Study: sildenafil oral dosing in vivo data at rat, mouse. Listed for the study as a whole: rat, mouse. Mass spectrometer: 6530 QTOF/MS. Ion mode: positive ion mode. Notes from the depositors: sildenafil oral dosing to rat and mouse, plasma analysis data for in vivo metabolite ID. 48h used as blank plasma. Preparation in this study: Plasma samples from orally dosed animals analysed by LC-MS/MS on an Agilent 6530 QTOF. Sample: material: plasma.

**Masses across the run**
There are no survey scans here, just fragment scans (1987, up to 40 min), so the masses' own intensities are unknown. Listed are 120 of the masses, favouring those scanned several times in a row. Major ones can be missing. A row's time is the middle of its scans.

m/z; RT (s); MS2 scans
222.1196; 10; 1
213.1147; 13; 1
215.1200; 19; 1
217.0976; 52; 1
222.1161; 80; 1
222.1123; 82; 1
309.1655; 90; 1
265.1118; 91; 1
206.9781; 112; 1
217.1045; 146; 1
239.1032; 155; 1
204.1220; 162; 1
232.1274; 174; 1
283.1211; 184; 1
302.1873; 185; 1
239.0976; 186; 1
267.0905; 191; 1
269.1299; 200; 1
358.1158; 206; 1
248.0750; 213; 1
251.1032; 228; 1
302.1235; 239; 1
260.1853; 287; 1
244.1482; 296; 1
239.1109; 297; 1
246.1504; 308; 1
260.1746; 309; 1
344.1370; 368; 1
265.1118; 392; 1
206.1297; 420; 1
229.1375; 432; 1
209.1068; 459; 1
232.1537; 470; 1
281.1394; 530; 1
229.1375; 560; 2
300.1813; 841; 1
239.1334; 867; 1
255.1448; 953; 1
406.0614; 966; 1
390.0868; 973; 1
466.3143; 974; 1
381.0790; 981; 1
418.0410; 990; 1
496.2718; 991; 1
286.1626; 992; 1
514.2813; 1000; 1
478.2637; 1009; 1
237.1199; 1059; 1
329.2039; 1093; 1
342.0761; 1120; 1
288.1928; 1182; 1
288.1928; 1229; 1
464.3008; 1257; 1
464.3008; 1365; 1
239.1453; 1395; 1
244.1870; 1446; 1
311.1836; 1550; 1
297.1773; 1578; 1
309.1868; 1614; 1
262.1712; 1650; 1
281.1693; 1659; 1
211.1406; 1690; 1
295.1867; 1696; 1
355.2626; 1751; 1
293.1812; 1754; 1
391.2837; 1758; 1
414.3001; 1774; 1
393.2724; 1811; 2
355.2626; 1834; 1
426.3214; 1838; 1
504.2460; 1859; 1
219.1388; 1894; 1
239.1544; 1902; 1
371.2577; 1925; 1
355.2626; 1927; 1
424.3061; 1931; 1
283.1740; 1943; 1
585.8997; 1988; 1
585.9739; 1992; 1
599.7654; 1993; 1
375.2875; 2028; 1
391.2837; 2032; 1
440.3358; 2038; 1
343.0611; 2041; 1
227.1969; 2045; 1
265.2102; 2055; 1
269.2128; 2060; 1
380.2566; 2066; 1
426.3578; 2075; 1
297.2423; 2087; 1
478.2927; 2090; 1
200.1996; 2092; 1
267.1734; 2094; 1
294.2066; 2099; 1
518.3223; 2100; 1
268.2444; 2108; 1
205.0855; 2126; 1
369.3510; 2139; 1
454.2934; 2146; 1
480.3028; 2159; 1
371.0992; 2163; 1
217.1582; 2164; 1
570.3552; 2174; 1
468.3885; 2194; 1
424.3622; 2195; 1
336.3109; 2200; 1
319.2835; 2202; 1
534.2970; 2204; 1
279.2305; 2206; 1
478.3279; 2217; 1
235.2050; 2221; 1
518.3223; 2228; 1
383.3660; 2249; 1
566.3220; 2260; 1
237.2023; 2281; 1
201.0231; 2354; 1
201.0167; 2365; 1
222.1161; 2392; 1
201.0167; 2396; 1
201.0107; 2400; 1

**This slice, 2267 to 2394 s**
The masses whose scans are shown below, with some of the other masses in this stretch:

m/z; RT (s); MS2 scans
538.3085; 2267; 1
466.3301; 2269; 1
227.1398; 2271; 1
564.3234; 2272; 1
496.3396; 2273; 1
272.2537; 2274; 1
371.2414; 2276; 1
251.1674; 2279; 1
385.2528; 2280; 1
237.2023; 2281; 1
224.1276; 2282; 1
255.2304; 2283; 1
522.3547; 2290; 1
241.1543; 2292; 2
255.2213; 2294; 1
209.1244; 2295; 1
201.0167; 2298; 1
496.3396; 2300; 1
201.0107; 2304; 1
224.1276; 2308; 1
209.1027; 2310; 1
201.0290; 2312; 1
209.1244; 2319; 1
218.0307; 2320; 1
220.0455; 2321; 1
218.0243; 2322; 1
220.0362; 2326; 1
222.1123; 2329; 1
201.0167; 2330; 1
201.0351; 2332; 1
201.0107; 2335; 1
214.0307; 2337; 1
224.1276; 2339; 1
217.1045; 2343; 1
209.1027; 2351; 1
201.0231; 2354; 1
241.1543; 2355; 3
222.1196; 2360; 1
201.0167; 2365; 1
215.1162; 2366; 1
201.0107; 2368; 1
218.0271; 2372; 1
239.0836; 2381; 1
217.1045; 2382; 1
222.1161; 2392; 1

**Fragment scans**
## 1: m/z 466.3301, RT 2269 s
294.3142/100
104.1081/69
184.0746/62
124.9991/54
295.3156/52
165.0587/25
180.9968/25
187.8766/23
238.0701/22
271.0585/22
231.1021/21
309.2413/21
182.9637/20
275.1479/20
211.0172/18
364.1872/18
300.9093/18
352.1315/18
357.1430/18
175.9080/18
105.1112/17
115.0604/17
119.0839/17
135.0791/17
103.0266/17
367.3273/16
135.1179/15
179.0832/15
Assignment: Ion formula probably C23H49NO6P+. This scan alone may not settle the call.

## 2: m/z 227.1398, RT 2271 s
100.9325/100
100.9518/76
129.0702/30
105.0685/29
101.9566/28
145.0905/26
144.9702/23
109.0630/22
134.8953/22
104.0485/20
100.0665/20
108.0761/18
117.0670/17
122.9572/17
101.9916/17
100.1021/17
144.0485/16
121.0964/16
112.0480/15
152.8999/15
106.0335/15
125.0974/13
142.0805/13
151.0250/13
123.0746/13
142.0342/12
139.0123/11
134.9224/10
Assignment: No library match. No confident formula. Small ions: 121.0964 C4H13N2O2+.

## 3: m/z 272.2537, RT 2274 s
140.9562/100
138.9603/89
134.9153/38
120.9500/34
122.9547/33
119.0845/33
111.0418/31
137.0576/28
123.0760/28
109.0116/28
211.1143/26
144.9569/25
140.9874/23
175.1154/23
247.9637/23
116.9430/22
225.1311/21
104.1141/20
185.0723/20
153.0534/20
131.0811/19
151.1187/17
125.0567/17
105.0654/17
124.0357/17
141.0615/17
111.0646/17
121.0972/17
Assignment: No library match. No confident formula.

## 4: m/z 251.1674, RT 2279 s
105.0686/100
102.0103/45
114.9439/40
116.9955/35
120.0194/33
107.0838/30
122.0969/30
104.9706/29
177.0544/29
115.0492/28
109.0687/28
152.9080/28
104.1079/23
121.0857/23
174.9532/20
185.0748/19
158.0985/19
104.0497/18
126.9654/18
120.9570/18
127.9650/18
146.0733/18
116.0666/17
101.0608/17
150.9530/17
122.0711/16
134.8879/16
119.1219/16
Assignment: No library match. No confident formula. Small ions: 121.0857 C5H13O3+.

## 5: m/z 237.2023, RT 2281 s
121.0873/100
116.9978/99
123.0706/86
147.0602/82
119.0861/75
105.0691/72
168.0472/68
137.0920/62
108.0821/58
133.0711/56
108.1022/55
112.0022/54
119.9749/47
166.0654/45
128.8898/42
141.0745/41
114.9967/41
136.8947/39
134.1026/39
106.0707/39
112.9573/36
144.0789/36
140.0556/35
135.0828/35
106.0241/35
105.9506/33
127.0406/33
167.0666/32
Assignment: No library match. No confident formula.

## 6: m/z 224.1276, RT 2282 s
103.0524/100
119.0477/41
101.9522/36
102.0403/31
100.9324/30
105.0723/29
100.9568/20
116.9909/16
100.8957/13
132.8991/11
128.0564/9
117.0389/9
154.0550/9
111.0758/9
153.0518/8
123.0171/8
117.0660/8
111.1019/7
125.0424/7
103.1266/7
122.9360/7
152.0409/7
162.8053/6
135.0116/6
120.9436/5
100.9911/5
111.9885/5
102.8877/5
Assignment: Ion formula probably C12H18NO3+. Some main peaks are unassigned, so the spectrum may be mixed.

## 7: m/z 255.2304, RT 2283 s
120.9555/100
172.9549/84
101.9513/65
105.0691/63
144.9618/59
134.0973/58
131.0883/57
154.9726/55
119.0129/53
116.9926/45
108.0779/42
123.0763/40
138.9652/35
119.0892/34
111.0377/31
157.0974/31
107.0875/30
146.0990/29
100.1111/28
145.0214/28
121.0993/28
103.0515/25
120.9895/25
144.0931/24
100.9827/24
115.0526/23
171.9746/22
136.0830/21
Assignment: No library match. No confident formula.

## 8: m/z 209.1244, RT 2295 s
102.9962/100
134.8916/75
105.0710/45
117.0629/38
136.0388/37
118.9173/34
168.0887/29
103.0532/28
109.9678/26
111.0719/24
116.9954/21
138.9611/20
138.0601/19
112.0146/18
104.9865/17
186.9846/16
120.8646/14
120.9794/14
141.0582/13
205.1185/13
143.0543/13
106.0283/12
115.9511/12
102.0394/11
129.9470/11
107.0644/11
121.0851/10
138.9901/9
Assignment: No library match. No confident formula.

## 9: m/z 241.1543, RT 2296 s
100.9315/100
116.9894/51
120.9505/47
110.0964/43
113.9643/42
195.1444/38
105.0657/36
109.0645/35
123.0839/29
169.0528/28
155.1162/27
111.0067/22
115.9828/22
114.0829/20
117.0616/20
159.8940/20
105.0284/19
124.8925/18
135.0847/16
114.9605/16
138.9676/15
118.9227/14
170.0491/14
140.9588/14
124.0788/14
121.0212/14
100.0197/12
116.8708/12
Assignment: Peaks explained: 110.0964 C7H12N+, 105.0657 C3H9N2O2+. Ion formula probably C12H21N2O3+. Some main peaks are unassigned, so the spectrum may be mixed.

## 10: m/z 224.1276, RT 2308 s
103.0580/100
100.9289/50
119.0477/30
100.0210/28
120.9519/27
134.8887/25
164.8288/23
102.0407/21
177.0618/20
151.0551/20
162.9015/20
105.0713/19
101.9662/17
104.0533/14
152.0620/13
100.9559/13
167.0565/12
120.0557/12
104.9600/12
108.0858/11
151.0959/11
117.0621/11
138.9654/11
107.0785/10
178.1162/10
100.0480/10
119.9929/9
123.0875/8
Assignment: Ion formula probably C12H18NO3+. Some main peaks are unassigned, so the spectrum may be mixed.

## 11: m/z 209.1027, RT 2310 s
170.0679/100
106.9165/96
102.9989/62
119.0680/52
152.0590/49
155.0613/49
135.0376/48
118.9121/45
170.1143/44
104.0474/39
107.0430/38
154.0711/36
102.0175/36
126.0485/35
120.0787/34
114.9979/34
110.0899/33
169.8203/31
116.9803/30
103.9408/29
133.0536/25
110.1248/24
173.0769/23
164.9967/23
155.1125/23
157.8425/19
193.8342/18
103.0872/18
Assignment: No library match. No confident formula. Small ions: 103.0872 C4H11N2O+.

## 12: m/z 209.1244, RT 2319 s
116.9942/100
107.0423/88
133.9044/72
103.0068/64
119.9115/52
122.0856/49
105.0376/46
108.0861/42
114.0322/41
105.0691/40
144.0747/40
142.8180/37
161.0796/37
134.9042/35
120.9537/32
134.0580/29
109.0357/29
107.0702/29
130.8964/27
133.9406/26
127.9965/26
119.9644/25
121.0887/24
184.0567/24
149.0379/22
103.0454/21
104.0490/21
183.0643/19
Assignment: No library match. No confident formula.

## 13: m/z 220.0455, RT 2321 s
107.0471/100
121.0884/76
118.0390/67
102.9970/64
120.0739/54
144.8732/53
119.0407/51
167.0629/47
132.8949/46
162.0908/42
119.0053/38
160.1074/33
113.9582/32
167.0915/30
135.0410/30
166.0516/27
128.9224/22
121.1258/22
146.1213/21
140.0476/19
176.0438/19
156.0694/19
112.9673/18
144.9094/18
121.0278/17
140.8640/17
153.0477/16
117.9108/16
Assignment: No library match. No confident formula. Small ions: 118.0390 C6H4N3+.

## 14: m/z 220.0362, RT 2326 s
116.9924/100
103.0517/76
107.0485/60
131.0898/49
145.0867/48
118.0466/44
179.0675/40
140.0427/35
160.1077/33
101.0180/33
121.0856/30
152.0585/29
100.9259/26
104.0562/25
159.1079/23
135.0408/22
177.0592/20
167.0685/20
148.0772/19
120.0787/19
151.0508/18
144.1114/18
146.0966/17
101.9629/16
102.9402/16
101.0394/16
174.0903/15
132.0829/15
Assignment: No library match. No confident formula.

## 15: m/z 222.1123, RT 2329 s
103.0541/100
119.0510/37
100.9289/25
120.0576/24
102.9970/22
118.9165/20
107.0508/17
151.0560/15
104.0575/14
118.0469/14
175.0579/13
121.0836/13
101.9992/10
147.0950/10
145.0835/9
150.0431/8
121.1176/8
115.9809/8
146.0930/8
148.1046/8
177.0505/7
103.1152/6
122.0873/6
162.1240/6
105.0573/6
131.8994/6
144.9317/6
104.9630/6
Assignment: Ion formula probably C12H16NO3+. Some main peaks are unassigned, so the spectrum may be mixed.

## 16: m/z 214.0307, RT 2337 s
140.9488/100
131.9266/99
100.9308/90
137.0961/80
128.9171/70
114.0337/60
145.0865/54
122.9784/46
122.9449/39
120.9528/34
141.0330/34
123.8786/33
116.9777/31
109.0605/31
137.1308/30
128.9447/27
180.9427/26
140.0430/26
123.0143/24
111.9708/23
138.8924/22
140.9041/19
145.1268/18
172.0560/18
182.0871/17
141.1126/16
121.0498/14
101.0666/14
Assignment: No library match. No confident formula.

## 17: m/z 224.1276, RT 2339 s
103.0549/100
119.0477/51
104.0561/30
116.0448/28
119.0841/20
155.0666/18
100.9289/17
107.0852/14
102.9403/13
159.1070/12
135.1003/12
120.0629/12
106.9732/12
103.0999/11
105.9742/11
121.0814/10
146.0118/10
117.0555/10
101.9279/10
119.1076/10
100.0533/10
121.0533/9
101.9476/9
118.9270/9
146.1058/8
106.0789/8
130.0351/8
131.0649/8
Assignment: Peaks explained: 135.1003 C6H15O3+, 107.0852 C8H11+, 103.0549 C8H7+. Ion formula probably C12H18NO3+.

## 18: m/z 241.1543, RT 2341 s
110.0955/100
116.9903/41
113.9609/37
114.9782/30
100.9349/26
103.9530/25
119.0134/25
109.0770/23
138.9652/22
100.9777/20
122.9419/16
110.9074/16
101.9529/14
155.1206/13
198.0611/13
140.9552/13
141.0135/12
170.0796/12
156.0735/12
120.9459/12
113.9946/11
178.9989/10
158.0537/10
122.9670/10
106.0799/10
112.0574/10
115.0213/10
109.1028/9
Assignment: Ion formula probably C12H21N2O3+. Some main peaks are unassigned, so the spectrum may be mixed.

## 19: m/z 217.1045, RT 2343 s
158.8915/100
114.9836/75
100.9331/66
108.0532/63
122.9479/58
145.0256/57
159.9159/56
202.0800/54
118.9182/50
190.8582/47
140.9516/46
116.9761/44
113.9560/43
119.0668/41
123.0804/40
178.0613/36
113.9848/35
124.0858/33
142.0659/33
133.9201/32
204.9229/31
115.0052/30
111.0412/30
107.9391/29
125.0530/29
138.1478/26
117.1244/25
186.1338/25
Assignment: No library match. No confident formula. Small ions: 124.0858 C6H10N3+.

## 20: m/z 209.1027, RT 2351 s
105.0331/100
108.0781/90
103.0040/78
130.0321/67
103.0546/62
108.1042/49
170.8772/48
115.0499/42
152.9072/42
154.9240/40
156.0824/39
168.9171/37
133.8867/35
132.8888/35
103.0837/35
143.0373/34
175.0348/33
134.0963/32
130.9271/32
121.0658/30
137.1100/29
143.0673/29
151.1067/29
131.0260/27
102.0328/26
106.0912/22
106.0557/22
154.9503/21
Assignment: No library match. No confident formula. Small ions: 134.0963 C9H12N+, 115.0499 C4H7N2O2+, 102.0328 C7H4N+.

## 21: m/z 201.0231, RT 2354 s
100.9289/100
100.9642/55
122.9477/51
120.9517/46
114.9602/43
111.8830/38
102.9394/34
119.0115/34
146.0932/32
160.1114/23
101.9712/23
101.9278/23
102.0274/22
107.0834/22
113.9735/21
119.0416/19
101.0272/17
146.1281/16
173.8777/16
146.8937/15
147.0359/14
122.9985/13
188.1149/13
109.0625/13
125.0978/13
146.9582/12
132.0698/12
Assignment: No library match. No confident formula.

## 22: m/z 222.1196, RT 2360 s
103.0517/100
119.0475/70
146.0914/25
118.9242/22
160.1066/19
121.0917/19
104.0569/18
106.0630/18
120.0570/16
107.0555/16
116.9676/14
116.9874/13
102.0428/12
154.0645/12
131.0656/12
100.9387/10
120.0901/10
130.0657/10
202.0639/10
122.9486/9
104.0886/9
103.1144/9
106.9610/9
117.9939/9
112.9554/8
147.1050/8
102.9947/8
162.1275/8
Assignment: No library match. No confident formula. Small ions: 162.1275 C11H16N+, 146.0914 C5H12N3O2+.

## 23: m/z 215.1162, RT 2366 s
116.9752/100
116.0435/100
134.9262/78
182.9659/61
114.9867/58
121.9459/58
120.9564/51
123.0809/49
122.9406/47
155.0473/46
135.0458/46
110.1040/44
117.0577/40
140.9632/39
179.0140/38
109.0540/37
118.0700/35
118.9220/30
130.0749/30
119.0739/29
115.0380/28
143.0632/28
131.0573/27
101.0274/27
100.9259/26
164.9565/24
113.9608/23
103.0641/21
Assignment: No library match. No confident formula.

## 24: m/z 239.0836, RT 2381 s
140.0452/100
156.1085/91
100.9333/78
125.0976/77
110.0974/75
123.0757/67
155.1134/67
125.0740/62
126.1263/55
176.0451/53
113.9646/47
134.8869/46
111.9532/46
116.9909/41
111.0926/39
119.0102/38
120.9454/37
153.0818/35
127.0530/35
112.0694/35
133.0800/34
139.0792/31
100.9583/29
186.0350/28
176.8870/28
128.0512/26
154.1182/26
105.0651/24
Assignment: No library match. No confident formula.

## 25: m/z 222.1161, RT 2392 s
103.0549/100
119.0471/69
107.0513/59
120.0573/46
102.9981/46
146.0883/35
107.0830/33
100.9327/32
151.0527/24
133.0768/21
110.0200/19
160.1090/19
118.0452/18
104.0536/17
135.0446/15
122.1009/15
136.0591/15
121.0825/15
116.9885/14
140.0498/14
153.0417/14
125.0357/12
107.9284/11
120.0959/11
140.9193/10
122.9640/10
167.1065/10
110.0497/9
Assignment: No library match. No confident formula.

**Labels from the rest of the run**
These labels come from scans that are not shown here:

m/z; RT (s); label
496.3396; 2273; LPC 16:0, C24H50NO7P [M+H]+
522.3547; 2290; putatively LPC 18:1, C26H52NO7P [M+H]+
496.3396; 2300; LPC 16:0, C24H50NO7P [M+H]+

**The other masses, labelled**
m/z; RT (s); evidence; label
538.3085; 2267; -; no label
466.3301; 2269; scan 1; tentatively C23H49NO6P+
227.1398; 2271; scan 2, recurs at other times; no label (perhaps background, or a peak's tail)
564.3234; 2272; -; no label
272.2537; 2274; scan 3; no label
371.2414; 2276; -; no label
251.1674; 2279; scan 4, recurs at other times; no label (perhaps background, or a peak's tail)
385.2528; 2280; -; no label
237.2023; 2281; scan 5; no label
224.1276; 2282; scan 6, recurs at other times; tentatively C12H18NO3+ (the spectrum may be mixed) (perhaps background, or a peak's tail)
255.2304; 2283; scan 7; no label
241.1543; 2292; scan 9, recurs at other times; tentatively C12H21N2O3+ (the spectrum may be mixed) (perhaps background, or a peak's tail)
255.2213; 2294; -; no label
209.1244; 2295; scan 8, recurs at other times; no label (perhaps background, or a peak's tail)
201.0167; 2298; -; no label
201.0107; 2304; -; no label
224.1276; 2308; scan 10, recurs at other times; tentatively C12H18NO3+ (the spectrum may be mixed) (perhaps background, or a peak's tail)
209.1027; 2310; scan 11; no label
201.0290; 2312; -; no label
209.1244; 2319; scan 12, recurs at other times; no label (perhaps background, or a peak's tail)
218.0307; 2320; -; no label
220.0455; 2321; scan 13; no label
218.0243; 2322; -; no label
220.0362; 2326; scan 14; no label
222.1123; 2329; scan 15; tentatively C12H16NO3+ (the spectrum may be mixed)
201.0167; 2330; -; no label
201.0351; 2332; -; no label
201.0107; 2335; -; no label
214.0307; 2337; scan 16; no label
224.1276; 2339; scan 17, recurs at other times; tentatively C12H18NO3+ (perhaps background, or a peak's tail)
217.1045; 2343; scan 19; no label
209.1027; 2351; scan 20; no label
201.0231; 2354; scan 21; no label
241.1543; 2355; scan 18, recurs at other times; tentatively C12H21N2O3+ (the spectrum may be mixed) (perhaps background, or a peak's tail)
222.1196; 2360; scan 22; no label
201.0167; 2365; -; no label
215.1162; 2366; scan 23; no label
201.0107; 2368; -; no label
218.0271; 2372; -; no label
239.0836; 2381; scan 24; no label
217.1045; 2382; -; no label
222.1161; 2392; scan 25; no label